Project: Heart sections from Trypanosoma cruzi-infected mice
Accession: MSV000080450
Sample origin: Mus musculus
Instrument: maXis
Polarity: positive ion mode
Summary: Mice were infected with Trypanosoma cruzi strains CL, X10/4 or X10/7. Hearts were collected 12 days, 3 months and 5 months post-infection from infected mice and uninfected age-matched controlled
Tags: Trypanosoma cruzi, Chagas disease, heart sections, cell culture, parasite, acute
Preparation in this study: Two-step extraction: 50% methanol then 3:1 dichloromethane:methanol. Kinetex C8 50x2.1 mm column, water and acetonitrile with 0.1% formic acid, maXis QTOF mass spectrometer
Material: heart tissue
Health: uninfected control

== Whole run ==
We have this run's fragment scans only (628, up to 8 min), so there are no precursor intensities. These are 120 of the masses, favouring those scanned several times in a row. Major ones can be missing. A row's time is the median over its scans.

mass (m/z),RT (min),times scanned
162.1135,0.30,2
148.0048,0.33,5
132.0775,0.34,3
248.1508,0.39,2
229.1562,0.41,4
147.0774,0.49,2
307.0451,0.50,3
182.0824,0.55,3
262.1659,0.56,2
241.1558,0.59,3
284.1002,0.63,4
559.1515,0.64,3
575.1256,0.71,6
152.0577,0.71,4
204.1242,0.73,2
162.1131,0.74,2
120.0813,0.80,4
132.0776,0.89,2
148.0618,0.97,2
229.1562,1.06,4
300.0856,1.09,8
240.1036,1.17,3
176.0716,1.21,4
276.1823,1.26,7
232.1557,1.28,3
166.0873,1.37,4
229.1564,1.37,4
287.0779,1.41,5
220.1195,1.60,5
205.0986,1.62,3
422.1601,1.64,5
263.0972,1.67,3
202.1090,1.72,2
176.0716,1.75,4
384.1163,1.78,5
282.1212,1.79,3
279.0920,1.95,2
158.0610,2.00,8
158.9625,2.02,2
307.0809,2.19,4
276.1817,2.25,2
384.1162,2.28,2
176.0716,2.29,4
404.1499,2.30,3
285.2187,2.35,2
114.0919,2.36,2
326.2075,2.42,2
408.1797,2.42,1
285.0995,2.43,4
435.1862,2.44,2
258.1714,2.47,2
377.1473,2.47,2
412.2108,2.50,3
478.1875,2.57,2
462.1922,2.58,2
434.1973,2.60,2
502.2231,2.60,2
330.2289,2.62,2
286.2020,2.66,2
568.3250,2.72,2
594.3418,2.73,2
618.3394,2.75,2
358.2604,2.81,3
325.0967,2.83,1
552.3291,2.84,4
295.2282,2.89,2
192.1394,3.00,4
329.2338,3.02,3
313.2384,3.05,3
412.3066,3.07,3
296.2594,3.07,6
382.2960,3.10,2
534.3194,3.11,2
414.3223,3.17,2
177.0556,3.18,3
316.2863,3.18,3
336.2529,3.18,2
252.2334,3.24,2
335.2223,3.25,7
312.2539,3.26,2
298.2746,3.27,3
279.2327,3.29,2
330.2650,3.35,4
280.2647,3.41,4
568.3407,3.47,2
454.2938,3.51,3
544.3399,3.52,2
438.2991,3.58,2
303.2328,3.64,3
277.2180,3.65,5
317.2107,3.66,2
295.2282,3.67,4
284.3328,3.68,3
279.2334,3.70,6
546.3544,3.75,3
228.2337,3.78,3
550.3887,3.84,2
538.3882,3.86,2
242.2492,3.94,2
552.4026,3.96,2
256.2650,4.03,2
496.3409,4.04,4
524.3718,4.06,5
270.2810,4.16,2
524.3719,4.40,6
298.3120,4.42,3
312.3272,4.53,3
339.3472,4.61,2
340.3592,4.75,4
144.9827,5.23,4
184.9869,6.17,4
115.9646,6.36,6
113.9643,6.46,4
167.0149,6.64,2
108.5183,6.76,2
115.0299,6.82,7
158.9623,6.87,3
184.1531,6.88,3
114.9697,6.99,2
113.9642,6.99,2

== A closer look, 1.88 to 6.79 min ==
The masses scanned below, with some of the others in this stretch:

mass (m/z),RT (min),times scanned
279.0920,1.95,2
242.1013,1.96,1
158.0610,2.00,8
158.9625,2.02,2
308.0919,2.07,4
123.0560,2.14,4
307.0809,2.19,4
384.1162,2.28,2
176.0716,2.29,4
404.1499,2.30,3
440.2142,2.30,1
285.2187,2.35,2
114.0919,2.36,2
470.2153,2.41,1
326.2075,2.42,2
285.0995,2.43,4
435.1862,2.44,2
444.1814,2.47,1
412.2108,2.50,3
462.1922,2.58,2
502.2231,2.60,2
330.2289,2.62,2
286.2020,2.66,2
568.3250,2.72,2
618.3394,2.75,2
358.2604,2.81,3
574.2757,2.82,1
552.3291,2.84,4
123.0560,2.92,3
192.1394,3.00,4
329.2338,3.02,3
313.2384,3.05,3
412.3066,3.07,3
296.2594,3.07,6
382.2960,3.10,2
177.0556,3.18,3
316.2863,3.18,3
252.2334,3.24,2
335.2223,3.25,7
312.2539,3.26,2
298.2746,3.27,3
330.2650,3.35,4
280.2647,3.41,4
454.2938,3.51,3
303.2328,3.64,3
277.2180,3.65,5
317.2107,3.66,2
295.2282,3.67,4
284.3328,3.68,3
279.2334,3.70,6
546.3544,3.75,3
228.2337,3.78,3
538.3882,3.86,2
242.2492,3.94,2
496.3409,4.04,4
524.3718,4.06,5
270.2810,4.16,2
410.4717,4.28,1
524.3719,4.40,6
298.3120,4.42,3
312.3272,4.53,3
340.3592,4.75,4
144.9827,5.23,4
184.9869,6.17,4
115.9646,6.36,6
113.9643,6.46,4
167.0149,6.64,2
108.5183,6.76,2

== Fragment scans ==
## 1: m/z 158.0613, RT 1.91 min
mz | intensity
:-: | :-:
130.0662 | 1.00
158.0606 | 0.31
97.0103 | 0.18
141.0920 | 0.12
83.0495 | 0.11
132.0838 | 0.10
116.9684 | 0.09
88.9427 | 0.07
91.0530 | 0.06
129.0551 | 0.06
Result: Ion formula probably C10H8NO+. This ion alone may not settle the call.
Peaks: 91.0530: C7H7+ (C3HNO lost) | 130.0662: C9H8N+ (CO lost) | 158.0606: C10H8NO+ (precursor)

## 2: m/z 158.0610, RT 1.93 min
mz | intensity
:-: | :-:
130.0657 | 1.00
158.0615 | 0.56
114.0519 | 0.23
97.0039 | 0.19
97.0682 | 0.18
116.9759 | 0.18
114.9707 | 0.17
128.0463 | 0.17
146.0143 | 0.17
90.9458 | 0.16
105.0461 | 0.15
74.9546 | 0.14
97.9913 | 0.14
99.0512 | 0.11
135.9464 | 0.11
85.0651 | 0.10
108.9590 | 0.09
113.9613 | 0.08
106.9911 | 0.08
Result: Ion formula probably C10H8NO+. This scan alone may not settle the call. Some main peaks are unassigned, so the spectrum may be mixed.

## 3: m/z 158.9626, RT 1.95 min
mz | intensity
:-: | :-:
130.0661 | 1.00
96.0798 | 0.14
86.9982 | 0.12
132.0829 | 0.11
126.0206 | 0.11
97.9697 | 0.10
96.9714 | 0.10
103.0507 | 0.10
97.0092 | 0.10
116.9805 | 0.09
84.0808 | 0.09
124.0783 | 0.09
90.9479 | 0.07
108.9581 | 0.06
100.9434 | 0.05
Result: Likely salt cluster ion. This scan alone may not settle the call.

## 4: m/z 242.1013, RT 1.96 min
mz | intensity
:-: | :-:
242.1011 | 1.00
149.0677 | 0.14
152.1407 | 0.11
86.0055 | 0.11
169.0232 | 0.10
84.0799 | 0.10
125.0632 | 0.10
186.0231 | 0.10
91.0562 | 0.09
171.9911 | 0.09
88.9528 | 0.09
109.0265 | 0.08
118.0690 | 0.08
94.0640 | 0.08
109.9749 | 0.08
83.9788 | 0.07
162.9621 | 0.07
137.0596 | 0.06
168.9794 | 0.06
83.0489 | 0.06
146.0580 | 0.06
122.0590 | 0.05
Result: Ion formula C9H17NNaO5+; adduct and structure open. This ion alone may not settle the call.

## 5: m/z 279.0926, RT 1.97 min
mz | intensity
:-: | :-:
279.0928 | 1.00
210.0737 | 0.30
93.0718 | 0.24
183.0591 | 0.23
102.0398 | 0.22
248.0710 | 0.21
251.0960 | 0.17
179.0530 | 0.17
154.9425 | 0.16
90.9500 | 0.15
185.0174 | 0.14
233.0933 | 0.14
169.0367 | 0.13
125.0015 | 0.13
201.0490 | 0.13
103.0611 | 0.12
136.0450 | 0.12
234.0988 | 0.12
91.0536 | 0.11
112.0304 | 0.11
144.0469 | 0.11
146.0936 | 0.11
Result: Neutral losses: CO to 251.0960, C6H8O6 to 103.0611. Low-mass fragments fit 93.0718 C7H9+. Ranked ion formulas (unconfirmed): C12H15N4O2S+, score 0.14.

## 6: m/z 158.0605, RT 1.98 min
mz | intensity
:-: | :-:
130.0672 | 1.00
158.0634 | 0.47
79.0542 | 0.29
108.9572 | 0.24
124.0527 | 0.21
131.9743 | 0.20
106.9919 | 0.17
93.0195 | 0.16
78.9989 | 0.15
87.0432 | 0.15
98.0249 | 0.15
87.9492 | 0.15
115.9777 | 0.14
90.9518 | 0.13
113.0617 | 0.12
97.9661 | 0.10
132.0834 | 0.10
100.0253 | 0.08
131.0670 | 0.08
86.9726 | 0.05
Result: Ion formula probably C10H8NO+. This scan alone may not settle the call.

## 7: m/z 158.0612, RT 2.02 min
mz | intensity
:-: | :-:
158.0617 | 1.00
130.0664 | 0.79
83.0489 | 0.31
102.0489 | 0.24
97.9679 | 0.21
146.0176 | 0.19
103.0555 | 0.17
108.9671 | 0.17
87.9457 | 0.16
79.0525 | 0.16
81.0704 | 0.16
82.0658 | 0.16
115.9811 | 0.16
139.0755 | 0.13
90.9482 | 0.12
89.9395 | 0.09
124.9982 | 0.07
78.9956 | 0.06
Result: Ion formula probably C10H8NO+. This scan alone may not settle the call.

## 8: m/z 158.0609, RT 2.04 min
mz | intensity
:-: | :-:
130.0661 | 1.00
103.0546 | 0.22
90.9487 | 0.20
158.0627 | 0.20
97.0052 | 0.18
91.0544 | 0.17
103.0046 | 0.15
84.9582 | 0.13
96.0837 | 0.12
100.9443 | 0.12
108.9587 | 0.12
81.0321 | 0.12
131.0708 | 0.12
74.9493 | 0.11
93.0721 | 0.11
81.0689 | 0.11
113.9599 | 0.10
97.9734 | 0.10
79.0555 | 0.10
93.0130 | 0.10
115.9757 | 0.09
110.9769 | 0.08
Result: Ion formula probably C10H8NO+. This scan alone may not settle the call.
Peaks: 81.0321: C5H5O+ (C5H3N lost) | 91.0544: C7H7+ (C3HNO lost) | 103.0546: C8H7+ (C2HNO lost) | 130.0661: C9H8N+ (CO lost)

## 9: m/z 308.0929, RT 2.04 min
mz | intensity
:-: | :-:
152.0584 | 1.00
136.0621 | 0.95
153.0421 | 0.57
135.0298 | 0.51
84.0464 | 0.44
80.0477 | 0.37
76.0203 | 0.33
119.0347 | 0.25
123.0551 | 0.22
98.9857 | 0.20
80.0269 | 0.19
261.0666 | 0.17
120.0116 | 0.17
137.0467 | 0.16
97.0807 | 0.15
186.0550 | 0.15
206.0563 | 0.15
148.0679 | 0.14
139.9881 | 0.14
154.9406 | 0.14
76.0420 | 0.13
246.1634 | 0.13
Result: No confident match or formula.

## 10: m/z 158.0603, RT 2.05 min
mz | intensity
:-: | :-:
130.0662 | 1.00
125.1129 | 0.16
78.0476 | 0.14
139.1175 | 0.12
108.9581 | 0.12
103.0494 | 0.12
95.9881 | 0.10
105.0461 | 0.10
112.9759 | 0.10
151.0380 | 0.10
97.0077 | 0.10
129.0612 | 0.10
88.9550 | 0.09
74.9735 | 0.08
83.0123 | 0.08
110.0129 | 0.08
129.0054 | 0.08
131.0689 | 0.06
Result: Ion formula probably C10H8NO+. This scan alone may not settle the call.
Peaks: 130.0662: C9H8N+ (CO lost)

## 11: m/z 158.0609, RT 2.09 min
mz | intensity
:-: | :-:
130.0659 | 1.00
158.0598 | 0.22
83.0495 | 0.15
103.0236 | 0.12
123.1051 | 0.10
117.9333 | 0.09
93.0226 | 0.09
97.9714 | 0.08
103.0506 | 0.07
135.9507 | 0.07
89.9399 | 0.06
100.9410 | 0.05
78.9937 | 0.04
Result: Likely formula C10H7NO ([M+H]+, ion C10H8NO+).
Peaks: 130.0659: C9H8N+ (CO lost) | 158.0598: C10H8NO+ (precursor)

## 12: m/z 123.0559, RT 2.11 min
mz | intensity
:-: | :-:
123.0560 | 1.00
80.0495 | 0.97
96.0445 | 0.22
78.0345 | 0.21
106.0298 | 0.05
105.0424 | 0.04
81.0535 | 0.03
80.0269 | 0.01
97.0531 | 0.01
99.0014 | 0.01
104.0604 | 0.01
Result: Ion formula C6H7N2O+; adduct and structure open. Likely class: Pyridines and derivatives.
Peaks: 78.0345: C5H4N+ (CH3NO lost) | 80.0495: C5H6N+ (HNCO lost) | 96.0445: C5H6NO+ (HCN lost) | 106.0298: C6H4NO+ (NH3 lost) | 123.0560: C6H7N2O+ (precursor)

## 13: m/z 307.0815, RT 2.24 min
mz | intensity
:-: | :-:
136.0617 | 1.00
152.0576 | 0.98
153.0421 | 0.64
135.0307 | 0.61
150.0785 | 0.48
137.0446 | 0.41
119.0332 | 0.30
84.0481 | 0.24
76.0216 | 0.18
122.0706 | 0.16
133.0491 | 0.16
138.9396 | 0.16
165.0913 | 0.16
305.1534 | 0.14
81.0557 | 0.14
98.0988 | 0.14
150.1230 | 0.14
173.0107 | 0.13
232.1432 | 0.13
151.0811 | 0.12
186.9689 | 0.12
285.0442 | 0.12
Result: No annotation.

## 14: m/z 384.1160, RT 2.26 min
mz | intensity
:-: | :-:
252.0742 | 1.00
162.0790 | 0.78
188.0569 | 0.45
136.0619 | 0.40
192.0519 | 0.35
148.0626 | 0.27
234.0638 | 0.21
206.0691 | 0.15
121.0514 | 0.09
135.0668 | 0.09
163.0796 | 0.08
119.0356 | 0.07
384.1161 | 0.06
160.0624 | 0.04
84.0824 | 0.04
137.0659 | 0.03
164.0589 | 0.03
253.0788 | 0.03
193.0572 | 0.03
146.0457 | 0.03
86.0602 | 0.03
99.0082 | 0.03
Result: [M+H]+ of S-N6-succinyladenosine (C14H17N5O8); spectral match. O=C(O)CC(Nc1ncnc2c1ncn2C1OC(CO)C(O)C1O)C(=O)O. Class: Nucleosides, nucleotides, and analogues > Purine nucleosides.
Peaks: 148.0626: C6H6N5+ | 252.0742: C9H10N5O4+ (*n1cnc2c(NC(CC(=O)O)C(=O)O)ncnc21) | 384.1161: C14H18N5O8+ (precursor)

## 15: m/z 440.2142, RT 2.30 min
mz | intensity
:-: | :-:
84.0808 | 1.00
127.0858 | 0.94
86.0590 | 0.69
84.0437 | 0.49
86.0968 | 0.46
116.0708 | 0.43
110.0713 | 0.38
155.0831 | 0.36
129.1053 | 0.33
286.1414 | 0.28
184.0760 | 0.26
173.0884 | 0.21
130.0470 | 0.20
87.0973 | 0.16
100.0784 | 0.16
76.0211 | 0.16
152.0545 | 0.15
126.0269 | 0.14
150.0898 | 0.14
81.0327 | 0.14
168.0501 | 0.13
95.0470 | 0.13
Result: [M+H]+ of C19H29N5O7; a weak lead is NCC(=O)N1CCCC1C(=O)N1CC(O)CC1C(=O)NCC(=O)N1CCCC1C(=O)O or something close to it.
Peaks: 81.0327: C5H5O+ | 84.0437: C4H6NO+ | 84.0808: C5H10N+ | 86.0968: C5H12N+ | 110.0713: C5H8N3+ | 116.0708: C5H10NO2+ | 155.0831: C7H11N2O2+ | 168.0501: C4H10NO6+ | 184.0760: C12H10NO+

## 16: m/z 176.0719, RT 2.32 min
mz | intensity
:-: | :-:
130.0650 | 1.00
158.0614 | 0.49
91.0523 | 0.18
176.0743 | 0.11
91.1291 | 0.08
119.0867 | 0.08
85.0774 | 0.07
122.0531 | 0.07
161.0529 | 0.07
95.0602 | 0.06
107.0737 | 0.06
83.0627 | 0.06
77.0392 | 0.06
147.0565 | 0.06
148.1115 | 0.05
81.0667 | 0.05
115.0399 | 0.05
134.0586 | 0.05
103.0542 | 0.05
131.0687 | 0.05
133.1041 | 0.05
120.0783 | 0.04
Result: Likely formula C10H9NO2 ([M+H]+, ion C10H10NO2+). This scan alone may not settle the call.
Peaks: 77.0392: C6H5+ (C4H5NO2 lost) | 103.0542: C8H7+ (C2H3NO2 lost) | 130.0650: C9H8N+ (CH2O2 lost) | 158.0614: C10H8NO+ (H2O lost)

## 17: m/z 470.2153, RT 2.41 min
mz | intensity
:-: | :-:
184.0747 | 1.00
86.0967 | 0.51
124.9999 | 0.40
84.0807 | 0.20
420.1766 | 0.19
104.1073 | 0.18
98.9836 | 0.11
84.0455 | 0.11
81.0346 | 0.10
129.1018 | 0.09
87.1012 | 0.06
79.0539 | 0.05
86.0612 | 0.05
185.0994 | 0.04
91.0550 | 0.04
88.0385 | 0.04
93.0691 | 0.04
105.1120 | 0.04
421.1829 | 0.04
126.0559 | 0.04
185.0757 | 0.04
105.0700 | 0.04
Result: Tentatively the lipid PC 11:1;O2 (C19H36NO10P, [M+H]+).
Peaks: 79.0539: C6H7+ | 81.0346: C5H5O+ | 84.0455: C4H6NO+ | 84.0807: C5H10N+ | 86.0612: C4H8NO+ | 86.0967: C5H12N+ | 88.0385: C3H6NO2+ | 91.0550: C7H7+ | 93.0691: C7H9+ | 98.9836: H4O4P+ | 104.1073: C5H14NO+ | 124.9999: C2H6O4P+ | 420.1766: C18H31NO8P+

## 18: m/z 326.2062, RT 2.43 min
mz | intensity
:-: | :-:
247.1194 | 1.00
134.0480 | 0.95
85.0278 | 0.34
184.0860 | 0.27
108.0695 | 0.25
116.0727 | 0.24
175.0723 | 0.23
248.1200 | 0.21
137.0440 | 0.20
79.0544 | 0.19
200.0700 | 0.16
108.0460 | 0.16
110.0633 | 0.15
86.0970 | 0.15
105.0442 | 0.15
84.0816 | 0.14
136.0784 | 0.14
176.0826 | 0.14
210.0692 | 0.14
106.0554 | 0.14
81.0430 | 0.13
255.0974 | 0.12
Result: Low-mass fragments fit 86.0970 C5H12N+, 84.0816 C5H10N+.

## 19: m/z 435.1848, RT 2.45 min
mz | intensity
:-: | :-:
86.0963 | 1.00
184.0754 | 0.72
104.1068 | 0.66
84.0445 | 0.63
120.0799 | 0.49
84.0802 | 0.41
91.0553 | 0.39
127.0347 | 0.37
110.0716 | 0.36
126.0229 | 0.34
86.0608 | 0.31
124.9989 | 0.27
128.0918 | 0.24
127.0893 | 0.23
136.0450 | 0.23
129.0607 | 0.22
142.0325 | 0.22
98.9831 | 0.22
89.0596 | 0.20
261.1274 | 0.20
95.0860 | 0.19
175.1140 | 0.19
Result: Low-mass fragments fit 104.1068 C5H14NO+, 95.0860 C7H11+, 89.0596 C4H9O2+, 86.0963 C5H12N+, 86.0608 C4H8NO+, 84.0802 C5H10N+.

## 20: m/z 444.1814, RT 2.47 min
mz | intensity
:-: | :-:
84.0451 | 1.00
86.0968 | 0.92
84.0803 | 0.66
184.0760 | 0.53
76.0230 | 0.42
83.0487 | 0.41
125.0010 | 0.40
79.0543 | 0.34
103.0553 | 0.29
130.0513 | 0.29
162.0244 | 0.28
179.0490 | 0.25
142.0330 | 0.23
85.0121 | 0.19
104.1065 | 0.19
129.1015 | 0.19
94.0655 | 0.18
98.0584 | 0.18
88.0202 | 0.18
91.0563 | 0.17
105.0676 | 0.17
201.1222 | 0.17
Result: Low-mass fragments fit 104.1065 C5H14NO+, 86.0968 C5H12N+, 84.0803 C5H10N+, 84.0451 C4H6NO+. Ranked ion formulas (unconfirmed): C19H30N3O7S+, score 0.14.

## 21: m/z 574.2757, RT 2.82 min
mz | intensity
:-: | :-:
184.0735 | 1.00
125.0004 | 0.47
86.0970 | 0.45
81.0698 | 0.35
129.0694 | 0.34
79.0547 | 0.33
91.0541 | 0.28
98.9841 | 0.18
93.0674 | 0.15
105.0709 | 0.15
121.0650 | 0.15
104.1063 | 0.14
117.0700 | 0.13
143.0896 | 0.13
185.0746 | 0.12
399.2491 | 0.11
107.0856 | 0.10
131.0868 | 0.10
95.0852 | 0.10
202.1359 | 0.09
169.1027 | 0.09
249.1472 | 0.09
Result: Low-mass fragments fit 105.0709 C8H9+, 104.1063 C5H14NO+, 86.0970 C5H12N+, 79.0547 C6H7+.

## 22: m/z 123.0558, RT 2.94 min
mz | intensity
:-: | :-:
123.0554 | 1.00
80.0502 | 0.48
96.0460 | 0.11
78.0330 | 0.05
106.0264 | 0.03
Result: Best structure, with high confidence: Nicotinamide, NC(=O)c1cccnc1 (C6H6N2O, [M+H]+). Likely class: Pyridines and derivatives.
Ranked candidates for C6H6N2O [M+H]+: Nicotinamide, NC(=O)c1cccnc1 0.90 | other 0.10
Peaks: 78.0330: C5H4N+ (CH3NO lost) | 80.0502: C5H6N+ (HNCO lost) | 96.0460: C5H6NO+ (HCN lost) | 123.0554: C6H7N2O+ (precursor)

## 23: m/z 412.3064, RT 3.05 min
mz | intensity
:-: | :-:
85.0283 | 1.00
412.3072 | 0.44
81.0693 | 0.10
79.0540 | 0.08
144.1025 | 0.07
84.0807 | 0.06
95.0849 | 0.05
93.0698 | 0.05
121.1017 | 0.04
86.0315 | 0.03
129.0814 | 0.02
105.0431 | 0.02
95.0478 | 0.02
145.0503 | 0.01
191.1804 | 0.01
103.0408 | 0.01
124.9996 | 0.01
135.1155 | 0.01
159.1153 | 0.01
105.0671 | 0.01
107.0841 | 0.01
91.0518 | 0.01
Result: CAR 16:2;O, C23H41NO5, [M+H]+; acylcarnitine by its class-specific fragments.
Peaks: 79.0540: C6H7+ | 81.0693: C6H9+ | 84.0807: C5H10N+ | 85.0283: C4H5O2+ | 93.0698: C7H9+ | 95.0849: C7H11+ | 144.1025: C7H14NO2+ | 412.3072: C23H42NO5+ (precursor)

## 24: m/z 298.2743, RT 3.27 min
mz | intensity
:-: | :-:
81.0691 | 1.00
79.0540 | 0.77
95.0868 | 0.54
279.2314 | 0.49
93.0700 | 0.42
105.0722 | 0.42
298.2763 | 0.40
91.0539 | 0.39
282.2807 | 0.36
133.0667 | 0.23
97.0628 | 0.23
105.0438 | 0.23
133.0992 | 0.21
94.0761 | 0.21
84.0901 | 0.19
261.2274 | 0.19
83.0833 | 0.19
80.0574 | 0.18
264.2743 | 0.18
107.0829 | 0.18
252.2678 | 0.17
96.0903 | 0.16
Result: Ion formula C18H36NO2+; adduct and structure open. Some main peaks are unassigned, so the spectrum may be mixed.

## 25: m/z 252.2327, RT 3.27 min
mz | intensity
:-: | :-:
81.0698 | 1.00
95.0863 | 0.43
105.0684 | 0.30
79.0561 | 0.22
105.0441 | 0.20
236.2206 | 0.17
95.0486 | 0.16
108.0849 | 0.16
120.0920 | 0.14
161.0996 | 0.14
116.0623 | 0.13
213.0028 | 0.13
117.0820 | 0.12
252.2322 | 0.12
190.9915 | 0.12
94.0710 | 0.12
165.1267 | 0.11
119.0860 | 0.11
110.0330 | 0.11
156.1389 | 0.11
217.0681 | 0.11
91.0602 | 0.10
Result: Ion formula probably C16H30NO+.
Peaks: 79.0561: C6H7+ | 81.0698: C6H9+ | 95.0486: C6H7O+ | 95.0863: C7H11+ | 105.0684: C8H9+ | 119.0860: C9H11+ | 156.1389: C9H18NO+ (C7H12 lost) | 165.1267: C11H17O+ (C5H13N lost) | 252.2322: C16H30NO+ (precursor)

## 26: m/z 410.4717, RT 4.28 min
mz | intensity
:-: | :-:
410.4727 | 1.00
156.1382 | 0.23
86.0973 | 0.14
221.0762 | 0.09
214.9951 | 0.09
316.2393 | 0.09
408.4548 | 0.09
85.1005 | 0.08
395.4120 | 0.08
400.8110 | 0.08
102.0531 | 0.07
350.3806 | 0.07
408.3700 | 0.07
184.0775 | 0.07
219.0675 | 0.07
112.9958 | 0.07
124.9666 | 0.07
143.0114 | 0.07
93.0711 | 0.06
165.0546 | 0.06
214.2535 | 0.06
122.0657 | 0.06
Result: Ion formula probably C28H60N+. This scan alone may not settle the call.

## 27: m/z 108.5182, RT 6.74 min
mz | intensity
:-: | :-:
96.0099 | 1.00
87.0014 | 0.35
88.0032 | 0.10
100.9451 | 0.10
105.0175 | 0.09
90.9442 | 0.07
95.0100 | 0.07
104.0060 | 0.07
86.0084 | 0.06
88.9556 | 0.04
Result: Unknown.

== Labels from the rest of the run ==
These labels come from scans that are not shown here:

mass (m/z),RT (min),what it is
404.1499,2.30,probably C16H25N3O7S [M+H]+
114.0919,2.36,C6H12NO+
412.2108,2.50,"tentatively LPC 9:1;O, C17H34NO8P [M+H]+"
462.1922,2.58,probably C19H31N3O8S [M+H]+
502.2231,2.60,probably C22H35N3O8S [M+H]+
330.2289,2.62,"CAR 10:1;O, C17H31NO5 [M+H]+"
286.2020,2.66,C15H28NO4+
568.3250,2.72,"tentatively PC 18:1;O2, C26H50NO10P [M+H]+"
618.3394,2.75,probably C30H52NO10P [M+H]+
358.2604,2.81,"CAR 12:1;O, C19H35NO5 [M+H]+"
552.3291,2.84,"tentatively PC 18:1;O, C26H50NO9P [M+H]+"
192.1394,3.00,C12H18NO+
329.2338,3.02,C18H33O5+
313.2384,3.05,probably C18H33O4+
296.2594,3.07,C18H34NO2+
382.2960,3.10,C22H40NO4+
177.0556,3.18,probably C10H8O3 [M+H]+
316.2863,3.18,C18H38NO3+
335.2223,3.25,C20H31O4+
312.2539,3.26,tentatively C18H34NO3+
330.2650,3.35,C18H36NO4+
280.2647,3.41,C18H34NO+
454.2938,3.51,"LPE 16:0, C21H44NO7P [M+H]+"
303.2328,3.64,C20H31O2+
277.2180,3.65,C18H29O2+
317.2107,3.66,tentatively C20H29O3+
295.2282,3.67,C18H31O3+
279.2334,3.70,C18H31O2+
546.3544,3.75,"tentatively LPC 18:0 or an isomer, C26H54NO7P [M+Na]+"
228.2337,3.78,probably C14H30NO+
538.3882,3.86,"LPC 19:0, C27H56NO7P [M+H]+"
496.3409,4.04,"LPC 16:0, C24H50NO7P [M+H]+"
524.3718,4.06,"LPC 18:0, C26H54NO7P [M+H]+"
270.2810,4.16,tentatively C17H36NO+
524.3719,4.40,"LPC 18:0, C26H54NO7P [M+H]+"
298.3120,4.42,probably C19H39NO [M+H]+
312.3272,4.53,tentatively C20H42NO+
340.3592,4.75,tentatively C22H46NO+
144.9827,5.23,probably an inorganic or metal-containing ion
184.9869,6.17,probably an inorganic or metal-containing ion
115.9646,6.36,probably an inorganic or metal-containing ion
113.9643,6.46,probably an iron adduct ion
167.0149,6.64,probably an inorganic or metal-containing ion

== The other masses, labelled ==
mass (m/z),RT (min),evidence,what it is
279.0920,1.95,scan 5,unknown
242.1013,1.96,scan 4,probably C9H17NNaO5+
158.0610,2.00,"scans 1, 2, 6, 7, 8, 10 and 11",probably C10H7NO [M+H]+
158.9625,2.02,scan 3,probably a salt cluster ion
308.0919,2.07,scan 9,unknown
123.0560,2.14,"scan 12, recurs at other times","C6H7N2O+ (perhaps background, or a peak's tail)"
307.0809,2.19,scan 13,unknown
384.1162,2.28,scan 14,"putatively S-N6-succinyladenosine, C14H17N5O8 [M+H]+"
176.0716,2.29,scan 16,probably C10H9NO2 [M+H]+
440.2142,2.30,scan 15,"tentatively NCC(=O)N1CCCC1C(=O)N1CC(O)CC1C(=O)NCC(=O)N1CCCC1C(=O)O or an isomer, C19H29N5O7 [M+H]+"
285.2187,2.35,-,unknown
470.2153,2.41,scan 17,"tentatively PC 11:1;O2, C19H36NO10P [M+H]+"
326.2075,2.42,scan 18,unknown
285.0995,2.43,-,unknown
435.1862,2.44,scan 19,unknown
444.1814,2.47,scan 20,unknown
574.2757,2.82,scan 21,unknown
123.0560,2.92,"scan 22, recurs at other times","Nicotinamide, C6H6N2O [M+H]+ (perhaps background, or a peak's tail)"
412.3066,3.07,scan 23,"CAR 16:2;O, C23H41NO5 [M+H]+"
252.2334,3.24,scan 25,tentatively C16H30NO+
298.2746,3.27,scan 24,probably C18H36NO2+ (the spectrum may be mixed)
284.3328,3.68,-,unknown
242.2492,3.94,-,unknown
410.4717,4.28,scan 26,tentatively C28H60N+
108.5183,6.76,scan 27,unknown